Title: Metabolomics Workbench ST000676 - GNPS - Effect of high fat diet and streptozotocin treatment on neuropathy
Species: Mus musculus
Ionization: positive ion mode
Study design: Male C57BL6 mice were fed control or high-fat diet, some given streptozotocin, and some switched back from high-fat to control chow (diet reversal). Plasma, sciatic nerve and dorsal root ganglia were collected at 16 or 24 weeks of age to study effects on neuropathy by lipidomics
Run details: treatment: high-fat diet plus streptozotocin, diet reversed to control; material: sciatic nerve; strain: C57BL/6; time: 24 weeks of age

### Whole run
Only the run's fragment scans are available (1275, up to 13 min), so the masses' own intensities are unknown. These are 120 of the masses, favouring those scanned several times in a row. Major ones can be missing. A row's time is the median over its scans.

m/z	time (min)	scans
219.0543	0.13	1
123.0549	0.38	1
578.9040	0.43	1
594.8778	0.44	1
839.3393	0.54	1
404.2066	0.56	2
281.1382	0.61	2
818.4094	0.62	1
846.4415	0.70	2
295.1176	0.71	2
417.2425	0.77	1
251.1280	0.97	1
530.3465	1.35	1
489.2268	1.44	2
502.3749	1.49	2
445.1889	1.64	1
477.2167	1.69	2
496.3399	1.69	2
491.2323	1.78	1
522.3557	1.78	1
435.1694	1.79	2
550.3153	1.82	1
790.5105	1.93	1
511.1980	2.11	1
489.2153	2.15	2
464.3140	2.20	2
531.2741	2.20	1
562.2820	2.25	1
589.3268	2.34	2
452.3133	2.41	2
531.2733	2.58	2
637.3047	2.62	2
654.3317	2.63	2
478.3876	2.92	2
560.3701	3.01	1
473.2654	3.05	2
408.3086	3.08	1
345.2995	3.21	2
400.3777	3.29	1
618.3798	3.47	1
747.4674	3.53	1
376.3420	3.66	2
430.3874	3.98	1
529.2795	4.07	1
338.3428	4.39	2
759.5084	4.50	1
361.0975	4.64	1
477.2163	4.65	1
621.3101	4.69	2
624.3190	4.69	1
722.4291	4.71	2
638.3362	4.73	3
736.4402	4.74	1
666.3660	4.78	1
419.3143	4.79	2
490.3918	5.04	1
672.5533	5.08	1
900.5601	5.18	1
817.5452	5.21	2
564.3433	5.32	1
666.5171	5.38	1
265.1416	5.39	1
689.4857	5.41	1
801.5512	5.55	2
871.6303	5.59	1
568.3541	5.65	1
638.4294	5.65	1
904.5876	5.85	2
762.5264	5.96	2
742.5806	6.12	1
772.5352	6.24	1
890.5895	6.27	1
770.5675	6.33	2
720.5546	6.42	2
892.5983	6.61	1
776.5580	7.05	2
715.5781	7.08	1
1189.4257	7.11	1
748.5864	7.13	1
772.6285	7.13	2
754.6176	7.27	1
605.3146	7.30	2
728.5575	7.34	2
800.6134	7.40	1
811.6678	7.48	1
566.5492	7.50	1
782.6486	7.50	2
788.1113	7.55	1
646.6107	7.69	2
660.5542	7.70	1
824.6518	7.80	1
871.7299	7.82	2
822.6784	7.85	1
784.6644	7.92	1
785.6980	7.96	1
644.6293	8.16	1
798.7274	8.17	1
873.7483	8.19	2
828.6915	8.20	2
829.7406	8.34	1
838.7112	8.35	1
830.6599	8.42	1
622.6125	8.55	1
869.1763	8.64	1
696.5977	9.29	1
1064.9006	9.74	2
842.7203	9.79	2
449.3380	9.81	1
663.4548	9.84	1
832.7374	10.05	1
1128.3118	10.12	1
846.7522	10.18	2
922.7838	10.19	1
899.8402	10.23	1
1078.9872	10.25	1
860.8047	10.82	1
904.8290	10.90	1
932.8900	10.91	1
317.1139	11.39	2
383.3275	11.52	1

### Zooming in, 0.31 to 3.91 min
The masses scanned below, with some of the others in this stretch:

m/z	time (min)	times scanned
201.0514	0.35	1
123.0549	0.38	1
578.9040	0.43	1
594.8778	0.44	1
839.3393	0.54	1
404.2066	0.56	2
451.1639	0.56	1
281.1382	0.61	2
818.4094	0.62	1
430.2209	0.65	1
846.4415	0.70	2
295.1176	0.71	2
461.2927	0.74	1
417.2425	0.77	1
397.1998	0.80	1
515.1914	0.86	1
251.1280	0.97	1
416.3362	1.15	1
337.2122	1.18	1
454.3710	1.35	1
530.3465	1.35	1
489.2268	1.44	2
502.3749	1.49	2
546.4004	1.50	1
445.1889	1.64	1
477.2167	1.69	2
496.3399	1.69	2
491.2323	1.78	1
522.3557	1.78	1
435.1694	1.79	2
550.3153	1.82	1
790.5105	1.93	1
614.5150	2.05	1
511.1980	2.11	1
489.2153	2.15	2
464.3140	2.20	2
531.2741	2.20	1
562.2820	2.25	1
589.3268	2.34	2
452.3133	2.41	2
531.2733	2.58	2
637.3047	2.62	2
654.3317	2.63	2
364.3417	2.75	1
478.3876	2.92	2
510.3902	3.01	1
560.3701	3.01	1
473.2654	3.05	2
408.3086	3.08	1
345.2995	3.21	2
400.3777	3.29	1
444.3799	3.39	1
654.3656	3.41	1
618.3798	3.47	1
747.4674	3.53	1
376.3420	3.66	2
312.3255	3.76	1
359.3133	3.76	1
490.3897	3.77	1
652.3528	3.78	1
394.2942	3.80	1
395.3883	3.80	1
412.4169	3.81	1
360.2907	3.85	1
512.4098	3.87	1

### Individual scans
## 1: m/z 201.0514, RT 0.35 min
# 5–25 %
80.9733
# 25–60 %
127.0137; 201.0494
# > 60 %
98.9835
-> C5H14O6P+; most likely C5H13O6P as [M+H]+. No structure assigned. Estimated probability 0.99.
Peak assignments:
80.9733 H2O3P+
98.9835 H4O4P+
Possible structures for C5H13O6P [M+H]+ (probability):
2,3-dihydroxypropyl ethyl hydrogen phosphate, CCOP(=O)(O)OCC(O)CO, p=0.39
1,3-dihydroxypropan-2-yl ethyl hydrogen phosphate, CCOP(=O)(O)OC(CO)CO, p=0.19
something else, p=0.42

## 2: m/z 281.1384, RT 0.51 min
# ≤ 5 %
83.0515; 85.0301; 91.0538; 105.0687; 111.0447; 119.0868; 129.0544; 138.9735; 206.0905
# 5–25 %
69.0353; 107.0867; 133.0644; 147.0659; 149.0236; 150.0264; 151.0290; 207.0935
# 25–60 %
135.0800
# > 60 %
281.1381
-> Composition C15H21O5+; not identified further. This scan alone may not settle the call. Estimated probability 0.93.
Peak assignments:
91.0538 C7H7+
111.0447 C6H7O2+
129.0544 C6H9O3+
133.0644 C9H9O+
135.0800 C9H11O+
147.0659 C6H11O4+
149.0236 C8H5O3+
281.1381 C15H21O5+ (precursor)

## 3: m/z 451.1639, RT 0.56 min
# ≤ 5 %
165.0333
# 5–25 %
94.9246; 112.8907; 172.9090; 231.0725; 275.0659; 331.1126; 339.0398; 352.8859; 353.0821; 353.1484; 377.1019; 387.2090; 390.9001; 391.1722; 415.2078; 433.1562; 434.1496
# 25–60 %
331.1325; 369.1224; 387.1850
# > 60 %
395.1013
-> Mass differences fit C4H8 to 395.1013. Formula candidates: C28H23N2O4+, score 0.78; C20H27N4O6S+, score 0.18. The first would be C28H22N2O4 as [M+H]+. If C28H23N2O4+: fragments: 433.1562 C28H21N2O3+, 395.1013 C24H15N2O4+, 369.1224 C23H17N2O3+, 353.0821 C23H13O4+, 331.1325 C22H19O3+, 331.1126 C25H15O+. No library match.

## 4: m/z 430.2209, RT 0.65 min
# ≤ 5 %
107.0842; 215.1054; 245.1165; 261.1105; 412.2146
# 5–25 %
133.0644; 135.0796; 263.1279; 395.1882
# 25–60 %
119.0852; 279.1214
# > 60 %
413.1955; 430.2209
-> C24H32NO6+; most likely C24H28O6 as [M+NH4]+. No structure assigned. Estimated probability 0.98.
Peak assignments:
119.0852 C9H11+
133.0644 C9H9O+
135.0796 C9H11O+
261.1105 C15H17O4+
263.1279 C15H19O4+
279.1214 C15H19O5+
413.1955 C24H29O6+
430.2209 C24H32NO6+ (precursor)

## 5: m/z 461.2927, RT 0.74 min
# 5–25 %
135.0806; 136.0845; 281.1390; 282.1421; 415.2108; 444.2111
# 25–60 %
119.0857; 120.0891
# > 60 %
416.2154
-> By mass alone: 135.0806 C9H11O+, 119.0857 C9H11+. Formula: undetermined. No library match.

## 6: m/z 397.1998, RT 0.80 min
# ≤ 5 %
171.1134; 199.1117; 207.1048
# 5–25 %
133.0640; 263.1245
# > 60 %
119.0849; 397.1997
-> Composition C24H29O5+; not identified further. Estimated probability 0.96.
Peak assignments:
119.0849 C9H11+
133.0640 C9H9O+
397.1997 C24H29O5+ (precursor)
Possible structures for C24H30O6 [M+H-H2O]+ (probability):
Dimethyldibenzylidene sorbitol, Cc1ccc(C2OC3COC(c4ccc(C)c(C)c4)OC3C(C(O)CO)O2)cc1C, p=0.21
Cc1ccc(C)c(C2OC3COC(c4cc(C)ccc4C)OC3C(C(O)CO)O2)c1, p=0.07
something else, p=0.72

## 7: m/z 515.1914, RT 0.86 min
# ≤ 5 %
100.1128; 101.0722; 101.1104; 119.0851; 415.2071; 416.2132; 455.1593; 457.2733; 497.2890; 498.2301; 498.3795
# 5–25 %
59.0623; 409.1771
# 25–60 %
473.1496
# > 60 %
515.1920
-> Ion formula probably C22H38NaO8P2+. Another ion of the same compound would help confirm this.

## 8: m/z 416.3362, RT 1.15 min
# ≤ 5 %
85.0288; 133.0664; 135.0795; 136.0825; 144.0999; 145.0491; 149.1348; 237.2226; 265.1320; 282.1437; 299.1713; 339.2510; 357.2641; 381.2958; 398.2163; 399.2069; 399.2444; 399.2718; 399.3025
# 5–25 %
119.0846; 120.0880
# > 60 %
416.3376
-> acylcarnitine; CAR 16:0;O; C23H45NO5; [M+H]+.
Peak assignments:
85.0288 C4H5O2+
119.0846 C9H11+
135.0795 C9H11O+
145.0491 C6H9O4+
339.2510 C20H35O4+
357.2641 C20H37O5+
416.3376 C23H46NO5+ (precursor)

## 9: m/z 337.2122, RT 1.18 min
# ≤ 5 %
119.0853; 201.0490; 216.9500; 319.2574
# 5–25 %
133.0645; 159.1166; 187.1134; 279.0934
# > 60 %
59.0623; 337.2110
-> Ion formula probably C18H34KO3+. Another ion of the same compound would help confirm this.

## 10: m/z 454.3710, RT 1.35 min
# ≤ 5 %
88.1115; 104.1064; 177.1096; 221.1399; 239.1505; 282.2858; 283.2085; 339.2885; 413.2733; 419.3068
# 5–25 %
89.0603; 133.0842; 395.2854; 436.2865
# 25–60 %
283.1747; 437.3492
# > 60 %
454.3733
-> C23H52NO7+; most likely C23H48O7 as [M+NH4]+. No structure assigned. Estimated probability 0.96. Likely class: Organooxygen compounds.
Peak assignments:
89.0603 C4H9O2+
283.1747 C12H27O7+
339.2885 C21H39O3+
437.3492 C23H49O7+
454.3733 C23H52NO7+ (precursor)
Possible structures for C23H48O7 [M+NH4]+ (probability):
CCCCCCCCCCCOCCOCCOCCOCCOCCOCCO, p=0.39
CCCCCCCCCC(C)OCCOCCOCCOCCOCCOCCO (in silico), p=0.03
something else, p=0.58

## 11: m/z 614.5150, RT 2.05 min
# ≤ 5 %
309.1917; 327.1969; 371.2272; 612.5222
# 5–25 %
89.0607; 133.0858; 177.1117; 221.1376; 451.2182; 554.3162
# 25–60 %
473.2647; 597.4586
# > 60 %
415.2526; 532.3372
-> Ion formula probably C36H70NO6+. The selected precursor is its M+2 isotope peak.

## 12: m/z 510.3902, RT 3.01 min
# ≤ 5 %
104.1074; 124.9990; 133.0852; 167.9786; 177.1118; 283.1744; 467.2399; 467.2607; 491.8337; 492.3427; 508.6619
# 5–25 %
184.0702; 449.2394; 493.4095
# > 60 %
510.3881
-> Composition C26H57NO6P+; not identified further.

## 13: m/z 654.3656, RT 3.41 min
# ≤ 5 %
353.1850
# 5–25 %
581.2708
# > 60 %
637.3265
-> Formula candidates: C30H56NO14+, score 0.11. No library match.

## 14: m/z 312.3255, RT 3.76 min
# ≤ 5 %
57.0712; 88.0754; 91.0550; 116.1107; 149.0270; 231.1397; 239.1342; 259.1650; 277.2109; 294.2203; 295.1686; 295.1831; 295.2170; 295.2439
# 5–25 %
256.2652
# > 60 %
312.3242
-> Composition C20H42NO+; not identified further. This scan alone may not settle the call.

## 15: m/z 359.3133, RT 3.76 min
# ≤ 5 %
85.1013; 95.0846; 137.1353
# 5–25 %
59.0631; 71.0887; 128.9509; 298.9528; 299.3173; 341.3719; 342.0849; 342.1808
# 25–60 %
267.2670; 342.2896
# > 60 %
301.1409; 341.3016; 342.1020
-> Composition C21H43O4+; not identified further.

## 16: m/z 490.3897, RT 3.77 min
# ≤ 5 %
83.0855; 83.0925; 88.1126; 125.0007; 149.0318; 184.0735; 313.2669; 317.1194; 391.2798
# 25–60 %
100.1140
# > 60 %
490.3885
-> Composition C30H52NO4+; not identified further. This scan alone may not settle the call.

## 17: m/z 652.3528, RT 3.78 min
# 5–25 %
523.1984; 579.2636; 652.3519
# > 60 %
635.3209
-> Ion formula probably C34H56NO7P2+.

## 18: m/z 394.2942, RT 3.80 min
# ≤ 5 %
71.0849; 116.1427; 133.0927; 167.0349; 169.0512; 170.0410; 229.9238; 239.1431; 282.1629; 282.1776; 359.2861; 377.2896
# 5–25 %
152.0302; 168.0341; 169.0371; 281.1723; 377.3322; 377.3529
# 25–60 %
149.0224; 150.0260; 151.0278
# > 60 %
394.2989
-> By mass alone: 116.1427 C7H18N+, 71.0849 C5H11+. Formula: undetermined. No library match.

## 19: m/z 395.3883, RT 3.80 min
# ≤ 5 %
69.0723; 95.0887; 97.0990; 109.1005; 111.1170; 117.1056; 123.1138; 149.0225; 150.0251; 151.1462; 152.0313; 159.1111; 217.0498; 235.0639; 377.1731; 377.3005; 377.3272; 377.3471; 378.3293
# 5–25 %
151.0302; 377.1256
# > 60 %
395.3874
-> Ion formula probably C26H51O2+. This scan alone may not settle the call.

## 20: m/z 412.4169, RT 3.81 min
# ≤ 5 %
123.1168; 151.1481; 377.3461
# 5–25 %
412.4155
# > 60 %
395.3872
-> C26H54NO2+; most likely C26H50O2 as [M+NH4]+. No structure assigned. Estimated probability 0.81.
Peak assignments:
395.3872 C26H51O2+
412.4155 C26H54NO2+ (precursor)

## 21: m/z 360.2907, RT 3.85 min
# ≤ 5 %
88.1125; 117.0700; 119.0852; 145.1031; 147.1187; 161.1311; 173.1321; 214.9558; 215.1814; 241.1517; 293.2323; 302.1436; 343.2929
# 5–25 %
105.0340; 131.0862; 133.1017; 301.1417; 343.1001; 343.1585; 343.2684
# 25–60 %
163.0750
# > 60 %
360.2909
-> Ion formula probably C23H38NO2+. This spectrum alone may not be enough to confirm it.

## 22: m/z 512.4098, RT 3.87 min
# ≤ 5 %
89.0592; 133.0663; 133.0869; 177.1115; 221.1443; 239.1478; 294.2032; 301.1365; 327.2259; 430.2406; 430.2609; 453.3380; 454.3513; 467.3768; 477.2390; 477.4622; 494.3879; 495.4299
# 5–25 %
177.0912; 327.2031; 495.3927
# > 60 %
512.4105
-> Ion formula probably C33H54NO3+.

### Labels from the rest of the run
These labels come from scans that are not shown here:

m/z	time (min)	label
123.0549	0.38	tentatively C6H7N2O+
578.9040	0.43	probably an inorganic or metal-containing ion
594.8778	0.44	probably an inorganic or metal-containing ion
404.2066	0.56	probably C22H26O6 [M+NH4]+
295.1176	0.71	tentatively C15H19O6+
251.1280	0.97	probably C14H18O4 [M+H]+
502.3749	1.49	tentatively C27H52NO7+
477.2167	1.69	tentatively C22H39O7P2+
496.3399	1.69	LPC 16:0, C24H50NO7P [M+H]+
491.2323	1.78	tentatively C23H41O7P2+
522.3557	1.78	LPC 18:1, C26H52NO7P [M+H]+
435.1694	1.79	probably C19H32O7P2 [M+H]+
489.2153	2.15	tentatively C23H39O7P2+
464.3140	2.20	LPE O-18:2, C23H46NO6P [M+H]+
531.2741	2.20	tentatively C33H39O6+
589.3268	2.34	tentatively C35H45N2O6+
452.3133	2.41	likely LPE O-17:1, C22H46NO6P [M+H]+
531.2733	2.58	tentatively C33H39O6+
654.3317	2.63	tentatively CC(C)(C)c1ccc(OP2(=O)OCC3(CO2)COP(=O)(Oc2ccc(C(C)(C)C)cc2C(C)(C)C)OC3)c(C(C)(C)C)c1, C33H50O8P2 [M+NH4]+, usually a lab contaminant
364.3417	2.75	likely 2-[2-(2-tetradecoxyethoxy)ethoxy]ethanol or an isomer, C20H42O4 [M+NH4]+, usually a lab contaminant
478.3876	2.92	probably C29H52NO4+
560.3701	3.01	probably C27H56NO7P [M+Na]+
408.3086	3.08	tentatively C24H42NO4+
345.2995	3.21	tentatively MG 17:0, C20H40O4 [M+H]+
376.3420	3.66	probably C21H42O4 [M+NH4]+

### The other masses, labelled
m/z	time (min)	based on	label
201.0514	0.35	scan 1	probably C5H13O6P [M+H]+
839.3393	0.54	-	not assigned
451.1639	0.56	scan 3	not assigned
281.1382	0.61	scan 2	probably C15H21O5+
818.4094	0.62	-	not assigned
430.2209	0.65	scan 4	probably C24H28O6 [M+NH4]+
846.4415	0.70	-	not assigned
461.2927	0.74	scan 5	not assigned
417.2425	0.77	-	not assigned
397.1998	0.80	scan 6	C24H29O5+
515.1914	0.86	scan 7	tentatively C22H38NaO8P2+
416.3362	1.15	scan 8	CAR 16:0;O, C23H45NO5 [M+H]+
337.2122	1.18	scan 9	tentatively C18H34KO3+
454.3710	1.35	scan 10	probably C23H48O7 [M+NH4]+
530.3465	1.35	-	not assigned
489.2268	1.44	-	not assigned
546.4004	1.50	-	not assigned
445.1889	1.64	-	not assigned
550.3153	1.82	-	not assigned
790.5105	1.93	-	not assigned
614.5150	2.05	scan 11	perhaps an isotope peak of C36H70NO6+
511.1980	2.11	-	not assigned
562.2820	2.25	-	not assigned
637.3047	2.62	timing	probably [M+H]+ of the molecule that gives 654.3317 (C33H50O8P2), usually a lab contaminant
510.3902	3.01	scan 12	probably C26H57NO6P+
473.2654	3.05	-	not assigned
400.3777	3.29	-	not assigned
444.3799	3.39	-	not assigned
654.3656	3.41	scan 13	not assigned
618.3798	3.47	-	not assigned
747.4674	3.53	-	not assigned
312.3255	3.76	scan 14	probably C20H42NO+
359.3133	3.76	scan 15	probably C21H43O4+
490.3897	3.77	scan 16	probably C30H52NO4+
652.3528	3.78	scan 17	tentatively C34H56NO7P2+
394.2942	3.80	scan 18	not assigned
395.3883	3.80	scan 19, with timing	probably [M+H]+ of the molecule that gives 412.4169 (C26H50O2)
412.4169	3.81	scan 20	probably C26H50O2 [M+NH4]+
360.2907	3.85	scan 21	tentatively C23H38NO2+
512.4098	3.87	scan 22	tentatively C33H54NO3+

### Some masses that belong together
- At 2.63 min, 2 masses probably come from one molecule, tentatively CC(C)(C)c1ccc(OP2(=O)OCC3(CO2)COP(=O)(Oc2ccc(C(C)(C)C)cc2C(C)(C)C)OC3)c(C(C)(C)C)c1 (C33H50O8P2), usually a lab contaminant: 654.3317 [M+NH4]+ and 637.3047 [M+H]+.
- At 3.81 min, 2 masses probably come from one molecule, C26H50O2: 412.4169 [M+NH4]+ and 395.3883 [M+H]+.